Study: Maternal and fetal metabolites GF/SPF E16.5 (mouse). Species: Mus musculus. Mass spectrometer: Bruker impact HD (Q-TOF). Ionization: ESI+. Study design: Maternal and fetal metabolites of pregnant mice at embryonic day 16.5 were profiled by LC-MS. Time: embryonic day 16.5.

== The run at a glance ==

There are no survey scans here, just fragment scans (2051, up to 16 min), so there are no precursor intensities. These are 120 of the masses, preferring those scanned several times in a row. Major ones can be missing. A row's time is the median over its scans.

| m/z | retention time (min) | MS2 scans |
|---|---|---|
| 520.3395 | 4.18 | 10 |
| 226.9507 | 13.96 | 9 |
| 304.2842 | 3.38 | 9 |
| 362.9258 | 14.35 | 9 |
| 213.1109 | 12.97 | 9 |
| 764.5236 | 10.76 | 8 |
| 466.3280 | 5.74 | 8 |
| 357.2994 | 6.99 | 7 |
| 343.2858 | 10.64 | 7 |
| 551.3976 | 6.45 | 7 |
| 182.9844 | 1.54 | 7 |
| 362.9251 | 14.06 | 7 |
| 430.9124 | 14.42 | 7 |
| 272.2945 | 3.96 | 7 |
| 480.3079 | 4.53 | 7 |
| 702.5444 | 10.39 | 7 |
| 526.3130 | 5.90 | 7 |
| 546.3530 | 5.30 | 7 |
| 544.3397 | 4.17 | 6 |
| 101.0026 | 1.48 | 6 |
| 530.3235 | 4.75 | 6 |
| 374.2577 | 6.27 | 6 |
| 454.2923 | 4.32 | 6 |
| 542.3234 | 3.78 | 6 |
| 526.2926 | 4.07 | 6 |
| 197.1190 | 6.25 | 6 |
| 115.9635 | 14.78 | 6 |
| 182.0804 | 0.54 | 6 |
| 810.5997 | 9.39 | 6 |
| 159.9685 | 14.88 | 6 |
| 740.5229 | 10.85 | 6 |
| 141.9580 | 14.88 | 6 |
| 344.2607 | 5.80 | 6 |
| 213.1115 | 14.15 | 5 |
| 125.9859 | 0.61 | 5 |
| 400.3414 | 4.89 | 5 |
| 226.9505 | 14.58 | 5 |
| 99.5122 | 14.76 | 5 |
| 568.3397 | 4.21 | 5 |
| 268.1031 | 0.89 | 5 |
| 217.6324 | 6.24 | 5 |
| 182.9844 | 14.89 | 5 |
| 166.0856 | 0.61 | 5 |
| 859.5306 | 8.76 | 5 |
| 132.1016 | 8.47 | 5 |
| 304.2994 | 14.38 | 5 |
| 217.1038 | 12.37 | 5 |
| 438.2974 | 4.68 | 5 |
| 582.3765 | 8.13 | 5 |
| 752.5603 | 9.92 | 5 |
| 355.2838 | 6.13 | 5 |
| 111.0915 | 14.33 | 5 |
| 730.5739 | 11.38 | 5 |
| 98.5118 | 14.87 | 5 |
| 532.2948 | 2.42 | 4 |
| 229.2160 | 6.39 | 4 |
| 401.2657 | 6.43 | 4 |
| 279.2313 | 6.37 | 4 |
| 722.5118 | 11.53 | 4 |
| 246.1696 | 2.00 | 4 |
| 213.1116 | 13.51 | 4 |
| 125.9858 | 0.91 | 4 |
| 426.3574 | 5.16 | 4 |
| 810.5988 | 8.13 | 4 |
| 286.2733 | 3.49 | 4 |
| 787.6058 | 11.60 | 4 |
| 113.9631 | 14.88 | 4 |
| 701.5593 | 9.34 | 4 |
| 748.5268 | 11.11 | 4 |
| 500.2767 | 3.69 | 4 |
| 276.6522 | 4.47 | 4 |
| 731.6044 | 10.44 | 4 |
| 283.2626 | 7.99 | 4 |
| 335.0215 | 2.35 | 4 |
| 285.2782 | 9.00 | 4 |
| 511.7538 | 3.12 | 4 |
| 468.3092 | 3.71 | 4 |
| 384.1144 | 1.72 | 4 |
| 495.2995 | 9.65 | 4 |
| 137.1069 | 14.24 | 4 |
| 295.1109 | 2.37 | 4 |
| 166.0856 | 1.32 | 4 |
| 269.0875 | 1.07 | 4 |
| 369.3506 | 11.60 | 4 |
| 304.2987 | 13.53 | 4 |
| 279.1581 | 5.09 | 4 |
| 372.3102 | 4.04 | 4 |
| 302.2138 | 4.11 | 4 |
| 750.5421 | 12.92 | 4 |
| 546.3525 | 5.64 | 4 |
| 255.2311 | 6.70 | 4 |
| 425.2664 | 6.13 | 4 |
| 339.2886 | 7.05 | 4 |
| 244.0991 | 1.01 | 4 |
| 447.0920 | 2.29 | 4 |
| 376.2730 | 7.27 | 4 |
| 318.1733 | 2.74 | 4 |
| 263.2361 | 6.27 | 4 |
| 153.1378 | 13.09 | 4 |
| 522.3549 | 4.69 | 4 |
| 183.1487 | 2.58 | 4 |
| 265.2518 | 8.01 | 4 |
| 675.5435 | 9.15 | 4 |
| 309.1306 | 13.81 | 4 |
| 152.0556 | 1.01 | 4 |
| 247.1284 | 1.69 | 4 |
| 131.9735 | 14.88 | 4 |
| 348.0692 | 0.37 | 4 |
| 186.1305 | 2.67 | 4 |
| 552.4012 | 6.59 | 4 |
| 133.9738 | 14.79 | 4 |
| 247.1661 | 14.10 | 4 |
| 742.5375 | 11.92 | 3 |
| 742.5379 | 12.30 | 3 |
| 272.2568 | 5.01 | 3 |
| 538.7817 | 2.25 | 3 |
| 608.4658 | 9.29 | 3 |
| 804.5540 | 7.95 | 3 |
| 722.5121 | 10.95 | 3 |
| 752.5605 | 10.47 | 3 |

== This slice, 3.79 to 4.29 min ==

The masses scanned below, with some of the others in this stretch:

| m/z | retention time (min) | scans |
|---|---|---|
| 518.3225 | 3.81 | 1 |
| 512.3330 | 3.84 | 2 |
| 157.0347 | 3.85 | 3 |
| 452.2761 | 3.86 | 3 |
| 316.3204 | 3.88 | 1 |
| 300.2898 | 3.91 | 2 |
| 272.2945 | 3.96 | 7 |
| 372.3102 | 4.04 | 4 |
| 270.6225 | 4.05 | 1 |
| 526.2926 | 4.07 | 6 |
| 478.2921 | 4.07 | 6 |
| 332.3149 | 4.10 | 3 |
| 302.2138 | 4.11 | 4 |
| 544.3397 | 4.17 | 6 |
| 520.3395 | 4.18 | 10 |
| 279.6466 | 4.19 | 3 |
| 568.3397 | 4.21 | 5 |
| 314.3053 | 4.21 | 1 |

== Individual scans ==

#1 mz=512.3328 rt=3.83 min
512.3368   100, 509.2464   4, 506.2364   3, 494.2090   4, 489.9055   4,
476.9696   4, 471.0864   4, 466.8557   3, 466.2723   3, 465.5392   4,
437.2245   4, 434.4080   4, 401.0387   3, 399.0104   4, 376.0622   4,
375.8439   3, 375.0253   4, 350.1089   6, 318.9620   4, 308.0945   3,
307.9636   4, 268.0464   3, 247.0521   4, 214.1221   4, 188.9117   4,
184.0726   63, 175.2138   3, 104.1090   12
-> Best ion formula, uncertain: C24H51NO8P+. Class: Glycerophospholipids.
Fragment ions: m/z 184.0726 C5H15NO4P+ | m/z 214.1221 C14H16NO+ | m/z 512.3368 precursor

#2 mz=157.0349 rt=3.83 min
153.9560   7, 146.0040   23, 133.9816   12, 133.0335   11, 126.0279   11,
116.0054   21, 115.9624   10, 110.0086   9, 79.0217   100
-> Best ion formula, uncertain: C4H13O2S2+.
Fragment ions: m/z 79.0217 C2H7OS+ (C2H6OS lost)

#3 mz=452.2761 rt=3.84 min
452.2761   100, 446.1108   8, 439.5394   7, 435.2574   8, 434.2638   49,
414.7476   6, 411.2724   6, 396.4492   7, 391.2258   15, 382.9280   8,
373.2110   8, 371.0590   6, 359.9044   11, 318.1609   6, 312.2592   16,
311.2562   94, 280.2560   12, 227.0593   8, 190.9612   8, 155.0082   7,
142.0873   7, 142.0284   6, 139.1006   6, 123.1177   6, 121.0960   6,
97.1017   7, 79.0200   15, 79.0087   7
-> Lipid: LPE 16:1 (C21H42NO7P, [M+H]+).
Fragment ions: m/z 97.1017 C7H13+ | m/z 311.2562 C19H35O3+ | m/z 373.2110 C19H34O5P+ | m/z 391.2258 C19H36O6P+ (C2H7NO lost) | m/z 434.2638 C21H41NO6P+ (H2O lost) | m/z 452.2761 precursor

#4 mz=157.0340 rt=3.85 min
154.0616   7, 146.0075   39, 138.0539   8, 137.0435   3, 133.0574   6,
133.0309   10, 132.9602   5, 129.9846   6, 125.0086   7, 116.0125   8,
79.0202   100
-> Best ion formula, uncertain: C4H13O2S2+. A better scan would help confirm this.
Fragment ions: m/z 79.0202 C2H7OS+ (C2H6OS lost) | m/z 125.0086 C3H9OS2+ (CH4O lost)

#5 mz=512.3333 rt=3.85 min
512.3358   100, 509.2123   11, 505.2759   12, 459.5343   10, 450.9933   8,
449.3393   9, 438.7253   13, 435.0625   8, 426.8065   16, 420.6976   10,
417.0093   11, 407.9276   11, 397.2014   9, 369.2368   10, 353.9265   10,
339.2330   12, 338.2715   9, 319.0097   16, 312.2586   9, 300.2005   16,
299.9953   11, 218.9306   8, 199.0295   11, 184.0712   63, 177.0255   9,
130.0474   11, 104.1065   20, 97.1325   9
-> Best ion formula, uncertain: C24H51NO8P+.

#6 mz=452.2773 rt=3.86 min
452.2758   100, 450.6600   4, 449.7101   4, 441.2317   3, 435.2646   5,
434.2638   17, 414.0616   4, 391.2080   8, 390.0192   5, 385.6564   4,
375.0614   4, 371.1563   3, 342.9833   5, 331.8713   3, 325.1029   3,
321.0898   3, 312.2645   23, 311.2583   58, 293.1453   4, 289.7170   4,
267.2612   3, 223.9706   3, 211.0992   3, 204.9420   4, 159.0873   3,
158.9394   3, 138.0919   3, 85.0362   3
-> LPE 16:1, C21H42NO7P, [M+H]+; lysophosphatidylethanolamine by its class-specific fragments. Double-bond position and branching are not determined.
Fragment ions: m/z 138.0919 C8H12NO+ | m/z 311.2583 C19H35O3+ | m/z 434.2638 C21H41NO6P+ (H2O lost) | m/z 452.2758 precursor

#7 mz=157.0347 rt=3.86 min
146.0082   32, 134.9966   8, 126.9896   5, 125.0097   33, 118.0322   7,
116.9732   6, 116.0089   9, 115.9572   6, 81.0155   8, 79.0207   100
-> Best ion formula, uncertain: C4H13O2S2+.
Fragment ions: m/z 79.0207 C2H7OS+ (C2H6OS lost) | m/z 125.0097 C3H9OS2+ (CH4O lost)

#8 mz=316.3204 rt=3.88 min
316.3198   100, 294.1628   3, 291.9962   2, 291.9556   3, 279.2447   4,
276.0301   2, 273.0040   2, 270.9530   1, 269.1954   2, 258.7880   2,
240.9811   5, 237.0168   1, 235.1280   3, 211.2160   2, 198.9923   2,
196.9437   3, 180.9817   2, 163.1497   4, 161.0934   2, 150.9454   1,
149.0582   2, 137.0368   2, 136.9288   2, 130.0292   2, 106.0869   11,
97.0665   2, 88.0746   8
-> Best ion formula, uncertain: C19H42NO2+.

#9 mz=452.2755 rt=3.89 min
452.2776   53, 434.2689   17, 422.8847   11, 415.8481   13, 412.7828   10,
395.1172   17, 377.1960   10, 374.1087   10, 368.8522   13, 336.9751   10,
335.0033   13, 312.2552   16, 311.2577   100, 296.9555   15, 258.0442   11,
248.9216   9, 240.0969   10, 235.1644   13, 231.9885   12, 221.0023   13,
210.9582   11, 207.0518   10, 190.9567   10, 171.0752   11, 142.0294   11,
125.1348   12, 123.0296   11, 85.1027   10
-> Level 3: LPE 16:1 | C21H42NO7P | [M+H]+.
Fragment ions: m/z 240.0969 C8H19NO5P+ | m/z 311.2577 C19H35O3+ | m/z 452.2776 precursor

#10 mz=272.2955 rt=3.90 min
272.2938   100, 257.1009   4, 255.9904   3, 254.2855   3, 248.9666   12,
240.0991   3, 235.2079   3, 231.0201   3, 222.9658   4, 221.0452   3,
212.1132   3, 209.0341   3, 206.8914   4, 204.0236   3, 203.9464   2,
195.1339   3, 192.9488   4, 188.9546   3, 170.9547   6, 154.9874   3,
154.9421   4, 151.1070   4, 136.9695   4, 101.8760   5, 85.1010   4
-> Losses from the precursor: H2O to 254.2855. Low-mass fragments fit 85.1010 C6H13+.

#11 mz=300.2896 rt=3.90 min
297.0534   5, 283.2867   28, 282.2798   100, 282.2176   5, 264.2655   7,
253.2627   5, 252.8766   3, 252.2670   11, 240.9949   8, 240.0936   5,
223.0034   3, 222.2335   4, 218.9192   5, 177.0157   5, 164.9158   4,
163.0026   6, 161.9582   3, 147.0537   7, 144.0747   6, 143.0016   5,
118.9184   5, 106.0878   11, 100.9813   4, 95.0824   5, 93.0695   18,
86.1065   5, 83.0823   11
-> Ion C18H38NO2+, likely [M+H]+ of C18H37NO2; structure open.
Fragment ions: m/z 93.0695 C7H9+ | m/z 252.2670 C17H34N+ (CH4O2 lost) | m/z 264.2655 C18H34N+ (2 H2O lost) | m/z 282.2798 C18H36NO+ (H2O lost)

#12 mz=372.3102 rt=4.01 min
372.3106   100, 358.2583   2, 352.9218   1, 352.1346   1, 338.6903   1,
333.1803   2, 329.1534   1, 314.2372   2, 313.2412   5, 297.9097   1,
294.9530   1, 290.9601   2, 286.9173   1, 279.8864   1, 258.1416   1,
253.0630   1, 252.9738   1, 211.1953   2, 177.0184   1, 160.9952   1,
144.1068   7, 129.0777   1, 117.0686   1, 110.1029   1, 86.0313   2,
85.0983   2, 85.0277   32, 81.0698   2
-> Ion formula C21H42NO4+; adduct and structure open.
Fragment ions: m/z 81.0698 C6H9+ | m/z 85.0277 C4H5O2+ | m/z 372.3106 precursor

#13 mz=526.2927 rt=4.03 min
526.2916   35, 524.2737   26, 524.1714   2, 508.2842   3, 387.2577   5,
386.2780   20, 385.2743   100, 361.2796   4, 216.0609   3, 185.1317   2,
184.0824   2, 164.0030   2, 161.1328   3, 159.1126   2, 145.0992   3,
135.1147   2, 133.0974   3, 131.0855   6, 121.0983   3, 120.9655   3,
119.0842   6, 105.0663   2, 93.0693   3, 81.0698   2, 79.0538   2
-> Lipid: LPE 22:6 (C27H44NO7P, [M+H]+).
Fragment ions: m/z 119.0842 C9H11+ | m/z 131.0855 C10H11+ | m/z 385.2743 C25H37O3+ | m/z 526.2916 precursor

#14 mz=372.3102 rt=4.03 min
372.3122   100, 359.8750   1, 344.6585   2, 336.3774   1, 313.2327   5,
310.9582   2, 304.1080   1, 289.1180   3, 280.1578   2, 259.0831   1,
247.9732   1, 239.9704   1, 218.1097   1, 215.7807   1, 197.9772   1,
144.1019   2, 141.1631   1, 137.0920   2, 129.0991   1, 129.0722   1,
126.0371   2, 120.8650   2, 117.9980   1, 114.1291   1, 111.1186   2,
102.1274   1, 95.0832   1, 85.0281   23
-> Ion formula C21H42NO4+; adduct and structure open. Class: Fatty Acyls.
Fragment ions: m/z 85.0281 C4H5O2+ | m/z 102.1274 C6H16N+ | m/z 141.1631 C10H21+ | m/z 144.1019 C7H14NO2+ | m/z 372.3122 precursor

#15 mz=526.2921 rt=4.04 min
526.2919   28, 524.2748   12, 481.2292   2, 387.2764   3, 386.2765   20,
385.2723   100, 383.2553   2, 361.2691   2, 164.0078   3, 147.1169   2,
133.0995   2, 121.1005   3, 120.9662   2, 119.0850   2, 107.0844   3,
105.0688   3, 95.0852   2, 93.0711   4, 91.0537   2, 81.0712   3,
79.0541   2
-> Fragments are those of a lysophosphatidylethanolamine. Mass fits LPE 22:6, C27H44NO7P, as [M+H]+. Double-bond position and branching are not determined.
Fragment ions: m/z 385.2723 C25H37O3+ | m/z 526.2919 precursor

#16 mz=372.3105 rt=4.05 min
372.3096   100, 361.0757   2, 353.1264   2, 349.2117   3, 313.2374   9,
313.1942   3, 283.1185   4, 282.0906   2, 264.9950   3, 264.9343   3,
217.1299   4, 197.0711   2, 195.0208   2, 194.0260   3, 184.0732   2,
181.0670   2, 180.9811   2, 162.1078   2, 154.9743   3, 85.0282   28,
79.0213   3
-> Best ion formula, uncertain: C21H42NO4+. Class: Fatty Acyls.
Fragment ions: m/z 85.0282 C4H5O2+ | m/z 313.2374 C18H33O4+ (C3H9N lost) | m/z 372.3096 precursor

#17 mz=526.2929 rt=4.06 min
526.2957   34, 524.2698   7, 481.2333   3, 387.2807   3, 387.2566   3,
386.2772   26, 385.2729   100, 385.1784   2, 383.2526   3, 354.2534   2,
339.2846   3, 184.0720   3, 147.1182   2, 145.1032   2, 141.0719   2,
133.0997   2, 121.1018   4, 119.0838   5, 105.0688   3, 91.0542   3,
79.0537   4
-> lysophosphatidylethanolamine; LPE 22:6; C27H44NO7P; [M+H]+. The chain is known only by its carbons and double bonds.
Fragment ions: m/z 121.1018 C9H13+ | m/z 385.2729 C25H37O3+ | m/z 526.2957 precursor

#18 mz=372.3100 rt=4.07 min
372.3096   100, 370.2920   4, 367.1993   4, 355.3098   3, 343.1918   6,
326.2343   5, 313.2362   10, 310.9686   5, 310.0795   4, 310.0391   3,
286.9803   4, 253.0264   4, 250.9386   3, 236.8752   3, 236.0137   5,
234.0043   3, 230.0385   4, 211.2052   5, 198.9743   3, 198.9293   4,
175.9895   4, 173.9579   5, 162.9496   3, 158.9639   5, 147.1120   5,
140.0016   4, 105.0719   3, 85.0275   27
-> Ion formula C21H42NO4+; adduct and structure open.

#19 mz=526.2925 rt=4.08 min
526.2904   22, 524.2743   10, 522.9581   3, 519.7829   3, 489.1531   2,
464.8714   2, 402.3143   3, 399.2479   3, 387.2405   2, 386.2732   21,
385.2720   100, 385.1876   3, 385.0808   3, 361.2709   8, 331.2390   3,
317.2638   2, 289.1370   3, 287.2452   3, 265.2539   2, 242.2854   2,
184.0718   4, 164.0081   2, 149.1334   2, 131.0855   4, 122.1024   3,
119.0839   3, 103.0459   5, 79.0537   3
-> [M+H]+ of LPE 22:6, C27H44NO7P (rule-based lipid annotation).
Fragment ions: m/z 361.2709 C23H37O3+ | m/z 385.2720 C25H37O3+ | m/z 526.2904 precursor

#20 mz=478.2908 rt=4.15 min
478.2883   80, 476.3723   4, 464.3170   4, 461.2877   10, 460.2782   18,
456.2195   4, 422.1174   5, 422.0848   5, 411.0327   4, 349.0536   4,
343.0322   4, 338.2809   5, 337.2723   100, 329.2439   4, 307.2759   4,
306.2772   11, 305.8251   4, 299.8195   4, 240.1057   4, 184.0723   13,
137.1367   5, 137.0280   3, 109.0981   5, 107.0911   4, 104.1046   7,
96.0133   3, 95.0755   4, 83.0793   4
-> Ion formula C23H45NO7P+; adduct and structure open. Class: Glycerophospholipids.
Fragment ions: m/z 184.0723 C5H15NO4P+ | m/z 306.2772 C20H36NO+ | m/z 337.2723 C21H37O3+ | m/z 338.2809 C17H41NO3P+ | m/z 460.2782 C23H43NO6P+ (H2O lost) | m/z 478.2883 precursor

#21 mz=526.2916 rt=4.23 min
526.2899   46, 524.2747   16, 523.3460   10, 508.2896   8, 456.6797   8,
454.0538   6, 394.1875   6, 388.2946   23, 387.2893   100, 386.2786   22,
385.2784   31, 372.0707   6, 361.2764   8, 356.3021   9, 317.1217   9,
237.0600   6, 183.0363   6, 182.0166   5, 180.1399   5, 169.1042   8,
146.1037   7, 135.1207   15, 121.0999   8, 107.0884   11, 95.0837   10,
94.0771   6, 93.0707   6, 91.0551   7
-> Tentatively the lipid LPE 22:6 (C27H44NO7P, [M+H]+).
Fragment ions: m/z 93.0707 C7H9+ | m/z 121.0999 C9H13+ | m/z 386.2786 C21H41NO3P+ | m/z 387.2893 C25H39O3+ | m/z 526.2899 precursor

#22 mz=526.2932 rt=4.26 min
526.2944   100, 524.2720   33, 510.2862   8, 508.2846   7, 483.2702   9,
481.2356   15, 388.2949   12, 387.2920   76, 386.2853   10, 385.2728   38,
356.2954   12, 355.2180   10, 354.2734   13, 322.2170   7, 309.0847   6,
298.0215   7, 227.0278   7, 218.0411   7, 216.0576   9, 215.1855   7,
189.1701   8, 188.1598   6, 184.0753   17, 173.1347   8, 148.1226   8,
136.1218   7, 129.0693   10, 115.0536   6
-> Best ion formula, uncertain: C27H45NO7P+.

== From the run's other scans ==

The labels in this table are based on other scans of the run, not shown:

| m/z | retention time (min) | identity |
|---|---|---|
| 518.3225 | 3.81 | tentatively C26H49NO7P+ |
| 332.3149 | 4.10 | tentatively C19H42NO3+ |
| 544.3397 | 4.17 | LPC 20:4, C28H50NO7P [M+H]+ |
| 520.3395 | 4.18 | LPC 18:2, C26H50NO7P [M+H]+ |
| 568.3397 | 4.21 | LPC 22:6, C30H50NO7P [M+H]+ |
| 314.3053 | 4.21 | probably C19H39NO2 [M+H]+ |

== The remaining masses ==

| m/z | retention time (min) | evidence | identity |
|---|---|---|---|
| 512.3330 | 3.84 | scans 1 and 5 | tentatively C24H51NO8P+ |
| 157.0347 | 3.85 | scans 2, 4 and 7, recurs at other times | tentatively C4H13O2S2+ (perhaps background, or a peak's tail) |
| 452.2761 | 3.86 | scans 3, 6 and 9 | LPE 16:1, C21H42NO7P [M+H]+ |
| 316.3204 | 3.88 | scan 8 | tentatively C19H42NO2+ |
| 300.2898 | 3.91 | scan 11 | probably C18H37NO2 [M+H]+ |
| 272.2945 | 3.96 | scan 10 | unknown |
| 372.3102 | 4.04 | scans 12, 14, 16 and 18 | C21H42NO4+ |
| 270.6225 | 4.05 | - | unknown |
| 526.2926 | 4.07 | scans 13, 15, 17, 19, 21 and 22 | LPE 22:6, C27H44NO7P [M+H]+ |
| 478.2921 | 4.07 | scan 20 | C23H45NO7P+ |
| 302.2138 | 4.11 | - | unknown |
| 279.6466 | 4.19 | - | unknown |